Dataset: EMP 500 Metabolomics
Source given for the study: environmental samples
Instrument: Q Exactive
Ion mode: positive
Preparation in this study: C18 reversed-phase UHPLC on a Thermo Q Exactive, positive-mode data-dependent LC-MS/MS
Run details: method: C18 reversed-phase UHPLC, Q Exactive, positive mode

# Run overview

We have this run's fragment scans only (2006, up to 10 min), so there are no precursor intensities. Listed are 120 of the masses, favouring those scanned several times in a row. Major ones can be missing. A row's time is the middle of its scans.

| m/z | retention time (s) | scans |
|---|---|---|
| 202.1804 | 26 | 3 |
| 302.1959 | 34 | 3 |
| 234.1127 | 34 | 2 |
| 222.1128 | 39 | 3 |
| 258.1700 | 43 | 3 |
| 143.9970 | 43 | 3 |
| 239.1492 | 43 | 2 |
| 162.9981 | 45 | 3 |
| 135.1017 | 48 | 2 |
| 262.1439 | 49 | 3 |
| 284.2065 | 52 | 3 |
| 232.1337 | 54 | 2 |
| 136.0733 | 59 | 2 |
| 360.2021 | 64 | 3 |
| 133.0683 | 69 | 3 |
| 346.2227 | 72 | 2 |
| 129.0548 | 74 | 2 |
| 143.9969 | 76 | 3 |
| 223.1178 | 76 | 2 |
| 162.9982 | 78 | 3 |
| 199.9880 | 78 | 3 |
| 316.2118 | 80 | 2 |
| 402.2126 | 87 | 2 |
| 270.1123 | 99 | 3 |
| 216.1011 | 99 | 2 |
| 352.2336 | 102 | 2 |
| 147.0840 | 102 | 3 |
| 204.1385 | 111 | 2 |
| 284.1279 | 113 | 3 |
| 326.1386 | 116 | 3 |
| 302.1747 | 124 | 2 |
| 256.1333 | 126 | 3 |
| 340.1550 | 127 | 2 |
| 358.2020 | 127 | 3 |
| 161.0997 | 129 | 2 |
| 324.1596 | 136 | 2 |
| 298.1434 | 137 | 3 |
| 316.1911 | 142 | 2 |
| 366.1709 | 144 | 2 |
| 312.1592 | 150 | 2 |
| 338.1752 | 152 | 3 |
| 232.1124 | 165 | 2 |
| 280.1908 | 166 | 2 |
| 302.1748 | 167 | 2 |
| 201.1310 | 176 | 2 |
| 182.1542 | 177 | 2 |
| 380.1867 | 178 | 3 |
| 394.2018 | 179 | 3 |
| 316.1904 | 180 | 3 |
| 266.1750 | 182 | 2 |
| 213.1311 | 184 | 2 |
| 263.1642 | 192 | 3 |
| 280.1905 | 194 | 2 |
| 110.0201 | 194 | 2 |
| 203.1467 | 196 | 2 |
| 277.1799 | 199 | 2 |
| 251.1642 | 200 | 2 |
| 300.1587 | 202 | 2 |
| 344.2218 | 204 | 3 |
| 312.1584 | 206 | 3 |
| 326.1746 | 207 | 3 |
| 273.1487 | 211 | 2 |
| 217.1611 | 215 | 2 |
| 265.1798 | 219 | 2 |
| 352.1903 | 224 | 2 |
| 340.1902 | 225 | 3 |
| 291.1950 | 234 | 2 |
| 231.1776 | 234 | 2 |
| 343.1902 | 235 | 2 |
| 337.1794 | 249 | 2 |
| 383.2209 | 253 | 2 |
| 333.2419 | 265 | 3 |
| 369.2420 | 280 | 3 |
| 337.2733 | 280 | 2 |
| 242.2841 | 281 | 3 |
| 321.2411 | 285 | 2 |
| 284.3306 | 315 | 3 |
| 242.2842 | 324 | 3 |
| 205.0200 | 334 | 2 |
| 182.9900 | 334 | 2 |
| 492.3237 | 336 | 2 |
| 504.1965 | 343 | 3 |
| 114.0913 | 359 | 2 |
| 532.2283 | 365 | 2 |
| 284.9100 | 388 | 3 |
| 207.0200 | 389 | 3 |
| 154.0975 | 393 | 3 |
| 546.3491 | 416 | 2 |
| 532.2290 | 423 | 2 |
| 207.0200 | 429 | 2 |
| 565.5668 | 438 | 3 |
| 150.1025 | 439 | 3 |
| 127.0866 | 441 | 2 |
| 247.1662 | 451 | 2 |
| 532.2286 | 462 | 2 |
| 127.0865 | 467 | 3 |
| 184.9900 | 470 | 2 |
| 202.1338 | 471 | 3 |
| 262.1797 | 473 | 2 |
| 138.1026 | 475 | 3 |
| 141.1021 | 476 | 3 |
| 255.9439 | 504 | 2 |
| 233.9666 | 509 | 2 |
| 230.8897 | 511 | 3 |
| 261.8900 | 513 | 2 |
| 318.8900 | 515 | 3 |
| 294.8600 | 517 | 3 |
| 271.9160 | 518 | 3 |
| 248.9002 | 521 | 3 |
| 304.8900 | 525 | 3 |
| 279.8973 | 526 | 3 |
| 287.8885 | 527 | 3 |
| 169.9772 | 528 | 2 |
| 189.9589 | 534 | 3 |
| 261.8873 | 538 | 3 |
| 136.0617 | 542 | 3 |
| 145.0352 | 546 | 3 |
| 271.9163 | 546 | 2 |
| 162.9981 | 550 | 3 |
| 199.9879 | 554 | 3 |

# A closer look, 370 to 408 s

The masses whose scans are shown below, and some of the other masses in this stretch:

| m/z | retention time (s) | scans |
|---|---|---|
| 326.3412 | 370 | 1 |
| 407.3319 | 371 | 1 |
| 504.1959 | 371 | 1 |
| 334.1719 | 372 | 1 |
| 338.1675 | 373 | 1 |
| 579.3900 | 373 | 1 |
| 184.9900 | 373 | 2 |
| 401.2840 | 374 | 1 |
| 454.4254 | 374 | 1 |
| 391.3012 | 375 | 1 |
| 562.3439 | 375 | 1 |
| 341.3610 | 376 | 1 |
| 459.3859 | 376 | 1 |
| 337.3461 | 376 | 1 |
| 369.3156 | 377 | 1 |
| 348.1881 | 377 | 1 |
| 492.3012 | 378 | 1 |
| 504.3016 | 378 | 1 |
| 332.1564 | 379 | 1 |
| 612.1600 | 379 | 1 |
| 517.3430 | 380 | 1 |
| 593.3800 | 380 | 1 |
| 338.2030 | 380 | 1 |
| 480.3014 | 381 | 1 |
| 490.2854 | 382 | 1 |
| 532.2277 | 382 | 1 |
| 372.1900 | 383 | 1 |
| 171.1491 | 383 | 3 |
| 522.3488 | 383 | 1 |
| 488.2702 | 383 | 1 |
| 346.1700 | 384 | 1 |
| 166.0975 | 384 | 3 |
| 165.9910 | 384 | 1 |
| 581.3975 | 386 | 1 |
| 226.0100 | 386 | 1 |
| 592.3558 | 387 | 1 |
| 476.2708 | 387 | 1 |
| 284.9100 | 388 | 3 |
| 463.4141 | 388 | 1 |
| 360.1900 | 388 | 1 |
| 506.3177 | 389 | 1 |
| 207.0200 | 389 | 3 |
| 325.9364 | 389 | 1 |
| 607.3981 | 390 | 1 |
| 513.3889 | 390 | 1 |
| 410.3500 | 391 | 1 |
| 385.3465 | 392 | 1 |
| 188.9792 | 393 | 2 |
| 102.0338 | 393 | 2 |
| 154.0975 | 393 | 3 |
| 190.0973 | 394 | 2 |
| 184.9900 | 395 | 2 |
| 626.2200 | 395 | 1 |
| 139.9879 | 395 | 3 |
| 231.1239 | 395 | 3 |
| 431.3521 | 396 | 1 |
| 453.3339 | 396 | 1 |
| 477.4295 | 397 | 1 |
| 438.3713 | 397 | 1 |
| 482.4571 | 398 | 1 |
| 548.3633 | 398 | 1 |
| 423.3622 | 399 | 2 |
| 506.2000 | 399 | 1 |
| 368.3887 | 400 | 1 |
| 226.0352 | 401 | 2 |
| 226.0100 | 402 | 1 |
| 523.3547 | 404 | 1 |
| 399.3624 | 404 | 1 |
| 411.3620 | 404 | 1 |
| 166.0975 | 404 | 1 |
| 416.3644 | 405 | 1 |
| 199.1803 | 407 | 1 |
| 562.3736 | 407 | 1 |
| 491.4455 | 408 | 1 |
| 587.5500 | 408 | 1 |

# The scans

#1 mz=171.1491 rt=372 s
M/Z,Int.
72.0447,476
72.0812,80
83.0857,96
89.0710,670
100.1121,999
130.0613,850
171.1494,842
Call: Ion C9H19N2O+, likely [M+H]+ of C9H18N2O; structure open.
Annotated peaks: 72.0447 C3H6NO+; 72.0812 C4H10N+; 83.0857 C6H11+; 89.0710 C3H9N2O+; 100.1121 C6H14N+; 171.1494 precursor

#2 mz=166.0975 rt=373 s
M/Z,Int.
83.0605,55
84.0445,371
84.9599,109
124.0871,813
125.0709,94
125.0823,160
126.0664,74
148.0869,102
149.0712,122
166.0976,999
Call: Ion formula C8H12N3O+; adduct and structure open.
Annotated peaks: 83.0605 C4H7N2+; 84.0445 C4H6NO+; 124.0871 C6H10N3+; 125.0709 C6H9N2O+; 126.0664 C5H8N3O+; 148.0869 C8H10N3+; 149.0712 C8H9N2O+; 166.0976 precursor

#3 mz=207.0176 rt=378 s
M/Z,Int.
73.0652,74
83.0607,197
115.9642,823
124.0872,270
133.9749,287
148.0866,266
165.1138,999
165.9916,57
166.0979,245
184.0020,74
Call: Reads as inorganic or metal-containing ion. A better scan would help confirm this.

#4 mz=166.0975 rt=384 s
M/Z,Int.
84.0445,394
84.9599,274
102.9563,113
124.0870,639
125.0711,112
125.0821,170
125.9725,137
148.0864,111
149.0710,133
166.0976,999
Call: Ion formula C8H12N3O+; adduct and structure open.
Annotated peaks: 84.0445 C4H6NO+; 124.0870 C6H10N3+; 125.0711 C6H9N2O+; 148.0864 C8H10N3+; 149.0710 C8H9N2O+; 166.0976 precursor

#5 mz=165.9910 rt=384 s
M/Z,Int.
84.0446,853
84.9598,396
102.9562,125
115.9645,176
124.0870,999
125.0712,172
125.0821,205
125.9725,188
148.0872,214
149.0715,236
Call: No annotation.

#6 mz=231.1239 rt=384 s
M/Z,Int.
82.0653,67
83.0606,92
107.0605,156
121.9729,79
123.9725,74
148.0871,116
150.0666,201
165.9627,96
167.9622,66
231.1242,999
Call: Ion C12H15N4O+, likely [M+H]+ of C12H14N4O; structure open.
Structure candidates for C12H14N4O [M+H]+, most likely first: Cc1cc(-n2c(C)nc(C)cc2=O)nc(C)n1 (in silico) (6%); Cc1cc(N2N=C(C3CC3)CC2=O)nc(C)n1 (4%); something else (90%)
Annotated peaks: 82.0653 C5H8N+; 83.0606 C4H7N2+; 107.0605 C6H7N2+; 148.0871 C8H10N3+; 150.0666 C7H8N3O+; 231.1242 precursor

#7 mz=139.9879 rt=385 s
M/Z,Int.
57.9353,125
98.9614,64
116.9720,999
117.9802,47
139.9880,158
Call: Reads as inorganic or metal-containing ion.

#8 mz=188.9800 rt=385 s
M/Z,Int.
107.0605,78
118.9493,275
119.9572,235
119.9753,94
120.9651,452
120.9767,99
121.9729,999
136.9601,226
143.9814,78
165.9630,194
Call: Reads as inorganic or metal-containing ion.

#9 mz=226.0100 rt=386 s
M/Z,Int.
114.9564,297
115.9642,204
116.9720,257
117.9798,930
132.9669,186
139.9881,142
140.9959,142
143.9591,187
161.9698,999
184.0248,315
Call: Reads as inorganic or metal-containing ion.

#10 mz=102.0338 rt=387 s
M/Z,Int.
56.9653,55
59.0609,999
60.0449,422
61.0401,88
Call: No annotation.

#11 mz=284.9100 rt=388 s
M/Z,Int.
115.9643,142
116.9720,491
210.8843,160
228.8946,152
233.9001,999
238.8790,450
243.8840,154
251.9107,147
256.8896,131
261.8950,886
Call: Reads as inorganic or metal-containing ion.

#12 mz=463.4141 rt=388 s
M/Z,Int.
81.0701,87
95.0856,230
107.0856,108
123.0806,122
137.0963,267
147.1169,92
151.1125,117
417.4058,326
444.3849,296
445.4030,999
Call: Losses from the precursor: H2O to 445.4030. By mass alone: 151.1125 C10H15O+, 147.1169 C11H15+, 107.0856 C8H11+, 95.0856 C7H11+, 81.0701 C6H9+.

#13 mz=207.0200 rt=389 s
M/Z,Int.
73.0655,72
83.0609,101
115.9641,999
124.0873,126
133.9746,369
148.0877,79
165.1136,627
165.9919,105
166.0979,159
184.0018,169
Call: Unassigned.

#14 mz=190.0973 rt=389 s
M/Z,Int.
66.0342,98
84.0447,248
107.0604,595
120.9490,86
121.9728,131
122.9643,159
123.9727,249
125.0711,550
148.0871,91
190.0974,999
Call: Ion C10H12N3O+, likely [M+H]+ of C10H11N3O; structure open.
Structure candidates for C10H11N3O [M+H]+, most likely first: Cc1cc(C)n2c(=O)cc(C)nc2n1 (in silico) (20%); something else (80%)
Annotated peaks: 66.0342 C4H4N+; 84.0447 C4H6NO+; 107.0604 C6H7N2+; 125.0711 C6H9N2O+; 148.0871 C8H10N3+; 190.0974 precursor

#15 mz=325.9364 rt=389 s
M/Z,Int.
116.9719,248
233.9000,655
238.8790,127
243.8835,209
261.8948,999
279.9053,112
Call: Reads as inorganic or metal-containing ion.

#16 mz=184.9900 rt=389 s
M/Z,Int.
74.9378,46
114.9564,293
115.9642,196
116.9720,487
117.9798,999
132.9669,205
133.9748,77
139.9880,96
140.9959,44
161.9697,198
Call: Reads as inorganic or metal-containing ion.

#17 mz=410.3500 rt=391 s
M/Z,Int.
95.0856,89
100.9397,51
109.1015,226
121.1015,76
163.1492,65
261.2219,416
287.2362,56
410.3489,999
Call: Ion C29H45O+, likely [M+H]+ of C29H44O; structure open. The selected precursor is its M+1 isotope peak.

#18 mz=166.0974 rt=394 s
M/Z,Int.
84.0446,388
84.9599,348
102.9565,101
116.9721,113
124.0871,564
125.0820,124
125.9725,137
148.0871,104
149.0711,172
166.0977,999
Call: Ion formula C8H12N3O+; adduct and structure open.
Annotated peaks: 84.0446 C4H6NO+; 124.0871 C6H10N3+; 148.0871 C8H10N3+; 149.0711 C8H9N2O+; 166.0977 precursor

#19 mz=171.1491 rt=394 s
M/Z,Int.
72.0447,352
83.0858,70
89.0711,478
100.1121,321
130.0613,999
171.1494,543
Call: Ion C9H19N2O+, likely [M+H]+ of C9H18N2O; structure open.
Annotated peaks: 72.0447 C3H6NO+; 83.0858 C6H11+; 89.0711 C3H9N2O+; 100.1121 C6H14N+; 171.1494 precursor

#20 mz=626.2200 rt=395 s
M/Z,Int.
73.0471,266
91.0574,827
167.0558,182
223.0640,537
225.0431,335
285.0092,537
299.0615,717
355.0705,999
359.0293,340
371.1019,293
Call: Reads as siloxane background ion.

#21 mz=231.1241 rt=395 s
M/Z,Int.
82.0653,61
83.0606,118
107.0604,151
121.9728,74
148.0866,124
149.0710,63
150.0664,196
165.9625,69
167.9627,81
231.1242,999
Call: Ion C12H15N4O+, likely [M+H]+ of C12H14N4O; structure open.
Structure candidates for C12H14N4O [M+H]+, most likely first: Cc1cc(-n2c(C)nc(C)cc2=O)nc(C)n1 (in silico) (6%); Cc1cc(N2N=C(C3CC3)CC2=O)nc(C)n1 (4%); something else (90%)
Annotated peaks: 82.0653 C5H8N+; 83.0606 C4H7N2+; 107.0604 C6H7N2+; 148.0866 C8H10N3+; 149.0710 C8H9N2O+; 150.0664 C7H8N3O+; 231.1242 precursor

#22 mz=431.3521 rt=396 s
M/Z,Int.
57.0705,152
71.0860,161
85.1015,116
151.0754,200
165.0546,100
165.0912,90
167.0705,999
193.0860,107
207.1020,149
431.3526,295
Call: Ion C28H47O3+, likely [M+H]+ of C28H46O3; structure open.
Structure candidates for C28H46O3 [M+H]+, most likely first: CC(=CCC1=C(O)C(C)=C(C)C(=O)C1=O)CCCC(C)CCCC(C)CCCC(C)C (25%); CC1=C(C)C2=C(CCC(C)(CCCC(C)CCCC(C)CCCC(C)C)O2)C(=O)C1=O (19%); 2-hexadecyl-2,7,8-trimethyl-3,4-dihydrochromene-5,6-dione, CCCCCCCCCCCCCCCCC1(C)CCC2=C(O1)C(C)=C(C)C(=O)C2=O (3%); something else (53%)
Annotated peaks: 57.0705 C4H9+; 71.0860 C5H11+; 85.1015 C6H13+; 151.0754 C9H11O2+; 165.0546 C9H9O3+; 165.0912 C10H13O2+; 167.0705 C9H11O3+; 193.0860 C11H13O3+; 207.1020 C12H15O3+; 431.3526 precursor

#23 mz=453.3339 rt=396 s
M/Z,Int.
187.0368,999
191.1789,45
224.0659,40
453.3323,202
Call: Elutes with scan 22, and the two masses fit one molecule, C28H46O3, as [M+H]+ there and [M+Na]+ here. That would make the ion C28H46NaO3+.
Annotated peaks: 187.0368 C9H8NaO3+; 191.1789 C14H23+; 453.3323 precursor

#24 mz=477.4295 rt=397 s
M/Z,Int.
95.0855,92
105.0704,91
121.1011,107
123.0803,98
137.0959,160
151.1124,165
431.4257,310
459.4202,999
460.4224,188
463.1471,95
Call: Ion formula probably C31H57O3+.
Annotated peaks: 95.0855 C7H11+; 105.0704 C8H9+; 121.1011 C9H13+; 123.0803 C8H11O+; 137.0959 C9H13O+; 151.1124 C10H15O+; 431.4257 C30H55O+; 459.4202 C31H55O2+

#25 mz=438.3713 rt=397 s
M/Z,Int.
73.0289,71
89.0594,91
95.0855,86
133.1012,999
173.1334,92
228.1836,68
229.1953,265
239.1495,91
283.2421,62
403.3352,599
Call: Losses from the precursor: H2O + NH3 to 403.3352. By mass alone: 173.1334 C13H17+, 133.1012 C10H13+, 95.0855 C7H11+, 89.0594 C4H9O2+, 73.0289 C3H5O2+. Formula candidates: C30H48NO+, score 0.34.

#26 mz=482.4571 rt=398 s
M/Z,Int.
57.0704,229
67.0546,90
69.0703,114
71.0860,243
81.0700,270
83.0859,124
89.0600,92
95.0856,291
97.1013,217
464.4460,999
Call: Ion C30H60NO3+, likely [M+H]+ of C30H59NO3; structure open.
Annotated peaks: 57.0704 C4H9+; 67.0546 C5H7+; 69.0703 C5H9+; 71.0860 C5H11+; 81.0700 C6H9+; 83.0859 C6H11+; 95.0856 C7H11+; 97.1013 C7H13+; 464.4460 C30H58NO2+

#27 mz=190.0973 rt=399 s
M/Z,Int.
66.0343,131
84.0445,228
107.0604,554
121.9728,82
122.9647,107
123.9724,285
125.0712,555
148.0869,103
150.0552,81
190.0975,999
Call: Ion C10H12N3O+, likely [M+H]+ of C10H11N3O; structure open.
Structure candidates for C10H11N3O [M+H]+, most likely first: Cc1cc(C)n2c(=O)cc(C)nc2n1 (in silico) (20%); something else (80%)
Annotated peaks: 66.0343 C4H4N+; 84.0445 C4H6NO+; 107.0604 C6H7N2+; 125.0712 C6H9N2O+; 148.0869 C8H10N3+; 190.0975 precursor

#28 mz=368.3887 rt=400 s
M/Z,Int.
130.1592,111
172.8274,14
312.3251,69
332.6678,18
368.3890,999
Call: Ion formula C24H50NO+; adduct and structure open.
Annotated peaks: 130.1592 C8H20N+; 312.3251 C20H42NO+; 368.3890 precursor

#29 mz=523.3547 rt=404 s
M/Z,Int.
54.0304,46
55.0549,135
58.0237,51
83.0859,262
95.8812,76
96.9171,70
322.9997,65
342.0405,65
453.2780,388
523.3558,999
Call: By mass alone: 83.0859 C6H11+, 55.0549 C4H7+. Formula candidates: C30H52O5P+, score 0.11.

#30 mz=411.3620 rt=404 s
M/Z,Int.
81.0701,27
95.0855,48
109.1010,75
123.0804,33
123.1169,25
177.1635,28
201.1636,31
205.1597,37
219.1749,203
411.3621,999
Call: Ion formula probably C29H47O+.
Annotated peaks: 81.0701 C6H9+; 95.0855 C7H11+; 109.1010 C8H13+; 123.0804 C8H11O+; 123.1169 C9H15+; 177.1635 C13H21+; 201.1636 C15H21+; 205.1597 C14H21O+; 219.1749 C15H23O+; 411.3621 precursor

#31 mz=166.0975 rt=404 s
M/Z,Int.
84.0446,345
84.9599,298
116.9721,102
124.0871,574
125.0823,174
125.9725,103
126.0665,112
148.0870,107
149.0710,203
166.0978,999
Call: Ion formula C8H12N3O+; adduct and structure open.
Annotated peaks: 84.0446 C4H6NO+; 124.0871 C6H10N3+; 126.0665 C5H8N3O+; 148.0870 C8H10N3+; 149.0710 C8H9N2O+; 166.0978 precursor

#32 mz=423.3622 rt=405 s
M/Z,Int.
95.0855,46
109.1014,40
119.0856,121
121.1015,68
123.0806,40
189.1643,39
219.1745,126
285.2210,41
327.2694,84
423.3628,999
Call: Ion formula C30H47O+; adduct and structure open.
Annotated peaks: 95.0855 C7H11+; 109.1014 C8H13+; 119.0856 C9H11+; 121.1015 C9H13+; 123.0806 C8H11O+; 189.1643 C14H21+; 219.1745 C15H23O+; 285.2210 C20H29O+; 327.2694 C23H35O+; 423.3628 precursor

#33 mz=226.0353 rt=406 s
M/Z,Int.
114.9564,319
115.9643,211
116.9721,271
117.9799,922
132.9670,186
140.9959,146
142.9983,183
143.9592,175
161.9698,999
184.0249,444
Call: Reads as inorganic or metal-containing ion.

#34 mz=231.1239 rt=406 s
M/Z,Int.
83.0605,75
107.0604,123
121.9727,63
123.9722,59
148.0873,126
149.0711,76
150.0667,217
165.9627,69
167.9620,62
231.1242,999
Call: Ion C12H15N4O+, likely [M+H]+ of C12H14N4O; structure open.
Structure candidates for C12H14N4O [M+H]+, most likely first: Cc1cc(-n2c(C)nc(C)cc2=O)nc(C)n1 (in silico) (6%); Cc1cc(N2N=C(C3CC3)CC2=O)nc(C)n1 (4%); something else (90%)
Annotated peaks: 83.0605 C4H7N2+; 107.0604 C6H7N2+; 148.0873 C8H10N3+; 149.0711 C8H9N2O+; 150.0667 C7H8N3O+; 231.1242 precursor

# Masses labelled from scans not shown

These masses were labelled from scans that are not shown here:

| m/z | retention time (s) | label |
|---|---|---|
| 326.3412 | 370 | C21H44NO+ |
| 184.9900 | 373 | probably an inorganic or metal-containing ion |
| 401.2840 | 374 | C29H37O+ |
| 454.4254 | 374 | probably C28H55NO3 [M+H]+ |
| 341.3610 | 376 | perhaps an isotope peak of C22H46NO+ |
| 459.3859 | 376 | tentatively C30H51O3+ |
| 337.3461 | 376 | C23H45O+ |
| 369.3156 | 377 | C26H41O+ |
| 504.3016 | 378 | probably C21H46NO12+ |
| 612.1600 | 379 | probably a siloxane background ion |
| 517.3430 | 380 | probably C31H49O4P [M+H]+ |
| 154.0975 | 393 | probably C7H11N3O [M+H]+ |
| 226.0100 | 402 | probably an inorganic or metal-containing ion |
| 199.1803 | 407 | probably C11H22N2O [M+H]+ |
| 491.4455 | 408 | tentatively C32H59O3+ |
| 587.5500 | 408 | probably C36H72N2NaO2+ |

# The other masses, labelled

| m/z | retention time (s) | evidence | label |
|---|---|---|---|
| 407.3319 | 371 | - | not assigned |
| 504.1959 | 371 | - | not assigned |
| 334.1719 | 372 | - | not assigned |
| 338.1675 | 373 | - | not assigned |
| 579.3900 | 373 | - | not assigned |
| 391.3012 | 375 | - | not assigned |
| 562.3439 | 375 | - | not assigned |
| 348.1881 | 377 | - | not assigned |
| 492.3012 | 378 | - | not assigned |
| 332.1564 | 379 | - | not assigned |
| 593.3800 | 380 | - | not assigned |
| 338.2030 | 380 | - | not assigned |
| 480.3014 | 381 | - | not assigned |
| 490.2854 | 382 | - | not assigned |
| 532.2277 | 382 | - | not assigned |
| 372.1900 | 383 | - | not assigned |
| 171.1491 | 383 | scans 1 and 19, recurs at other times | probably C9H18N2O [M+H]+ (perhaps background, or a peak's tail) |
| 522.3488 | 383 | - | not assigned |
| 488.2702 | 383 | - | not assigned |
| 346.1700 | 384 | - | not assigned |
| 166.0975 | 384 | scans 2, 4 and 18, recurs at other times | C8H12N3O+ (perhaps background, or a peak's tail) |
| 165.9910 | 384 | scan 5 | not assigned |
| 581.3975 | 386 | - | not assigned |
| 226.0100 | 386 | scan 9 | probably an inorganic or metal-containing ion |
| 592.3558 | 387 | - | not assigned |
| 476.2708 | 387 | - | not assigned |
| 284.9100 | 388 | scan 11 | probably an inorganic or metal-containing ion |
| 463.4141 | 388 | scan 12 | not assigned |
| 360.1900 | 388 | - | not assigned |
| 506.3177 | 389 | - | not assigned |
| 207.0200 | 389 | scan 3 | probably an inorganic or metal-containing ion |
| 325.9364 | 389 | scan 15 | probably an inorganic or metal-containing ion |
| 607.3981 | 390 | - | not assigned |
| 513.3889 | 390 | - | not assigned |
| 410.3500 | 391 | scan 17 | perhaps an isotope peak of C29H45O+ |
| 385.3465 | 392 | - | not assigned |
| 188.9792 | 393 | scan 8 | probably an inorganic or metal-containing ion |
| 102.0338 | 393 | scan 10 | not assigned |
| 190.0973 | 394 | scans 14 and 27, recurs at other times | probably C10H11N3O [M+H]+ (perhaps background, or a peak's tail) |
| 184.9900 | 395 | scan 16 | probably an inorganic or metal-containing ion |
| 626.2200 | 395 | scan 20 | probably a siloxane background ion |
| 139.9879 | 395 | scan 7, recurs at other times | probably an inorganic or metal-containing ion (perhaps background, or a peak's tail) |
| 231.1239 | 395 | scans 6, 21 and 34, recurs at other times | probably C12H14N4O [M+H]+ (perhaps background, or a peak's tail) |
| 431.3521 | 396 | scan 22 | probably C28H46O3 [M+H]+ |
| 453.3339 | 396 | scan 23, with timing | probably [M+Na]+ of the molecule that gives 431.3521 (C28H46O3) |
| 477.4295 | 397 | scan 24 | tentatively C31H57O3+ |
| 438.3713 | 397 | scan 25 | not assigned |
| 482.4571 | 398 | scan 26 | probably C30H59NO3 [M+H]+ |
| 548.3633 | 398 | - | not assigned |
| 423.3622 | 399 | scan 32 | C30H47O+ |
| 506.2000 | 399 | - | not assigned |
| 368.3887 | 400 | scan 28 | C24H50NO+ |
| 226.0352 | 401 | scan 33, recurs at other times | probably an inorganic or metal-containing ion (perhaps background, or a peak's tail) |
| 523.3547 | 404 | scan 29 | not assigned |
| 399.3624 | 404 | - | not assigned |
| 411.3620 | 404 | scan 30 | tentatively C29H47O+ |
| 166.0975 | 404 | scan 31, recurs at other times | C8H12N3O+ (perhaps background, or a peak's tail) |
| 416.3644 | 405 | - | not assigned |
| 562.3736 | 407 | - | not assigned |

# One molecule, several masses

- At 396 s, 2 masses probably come from one molecule, C28H46O3: 431.3521 [M+H]+ and 453.3339 [M+Na]+.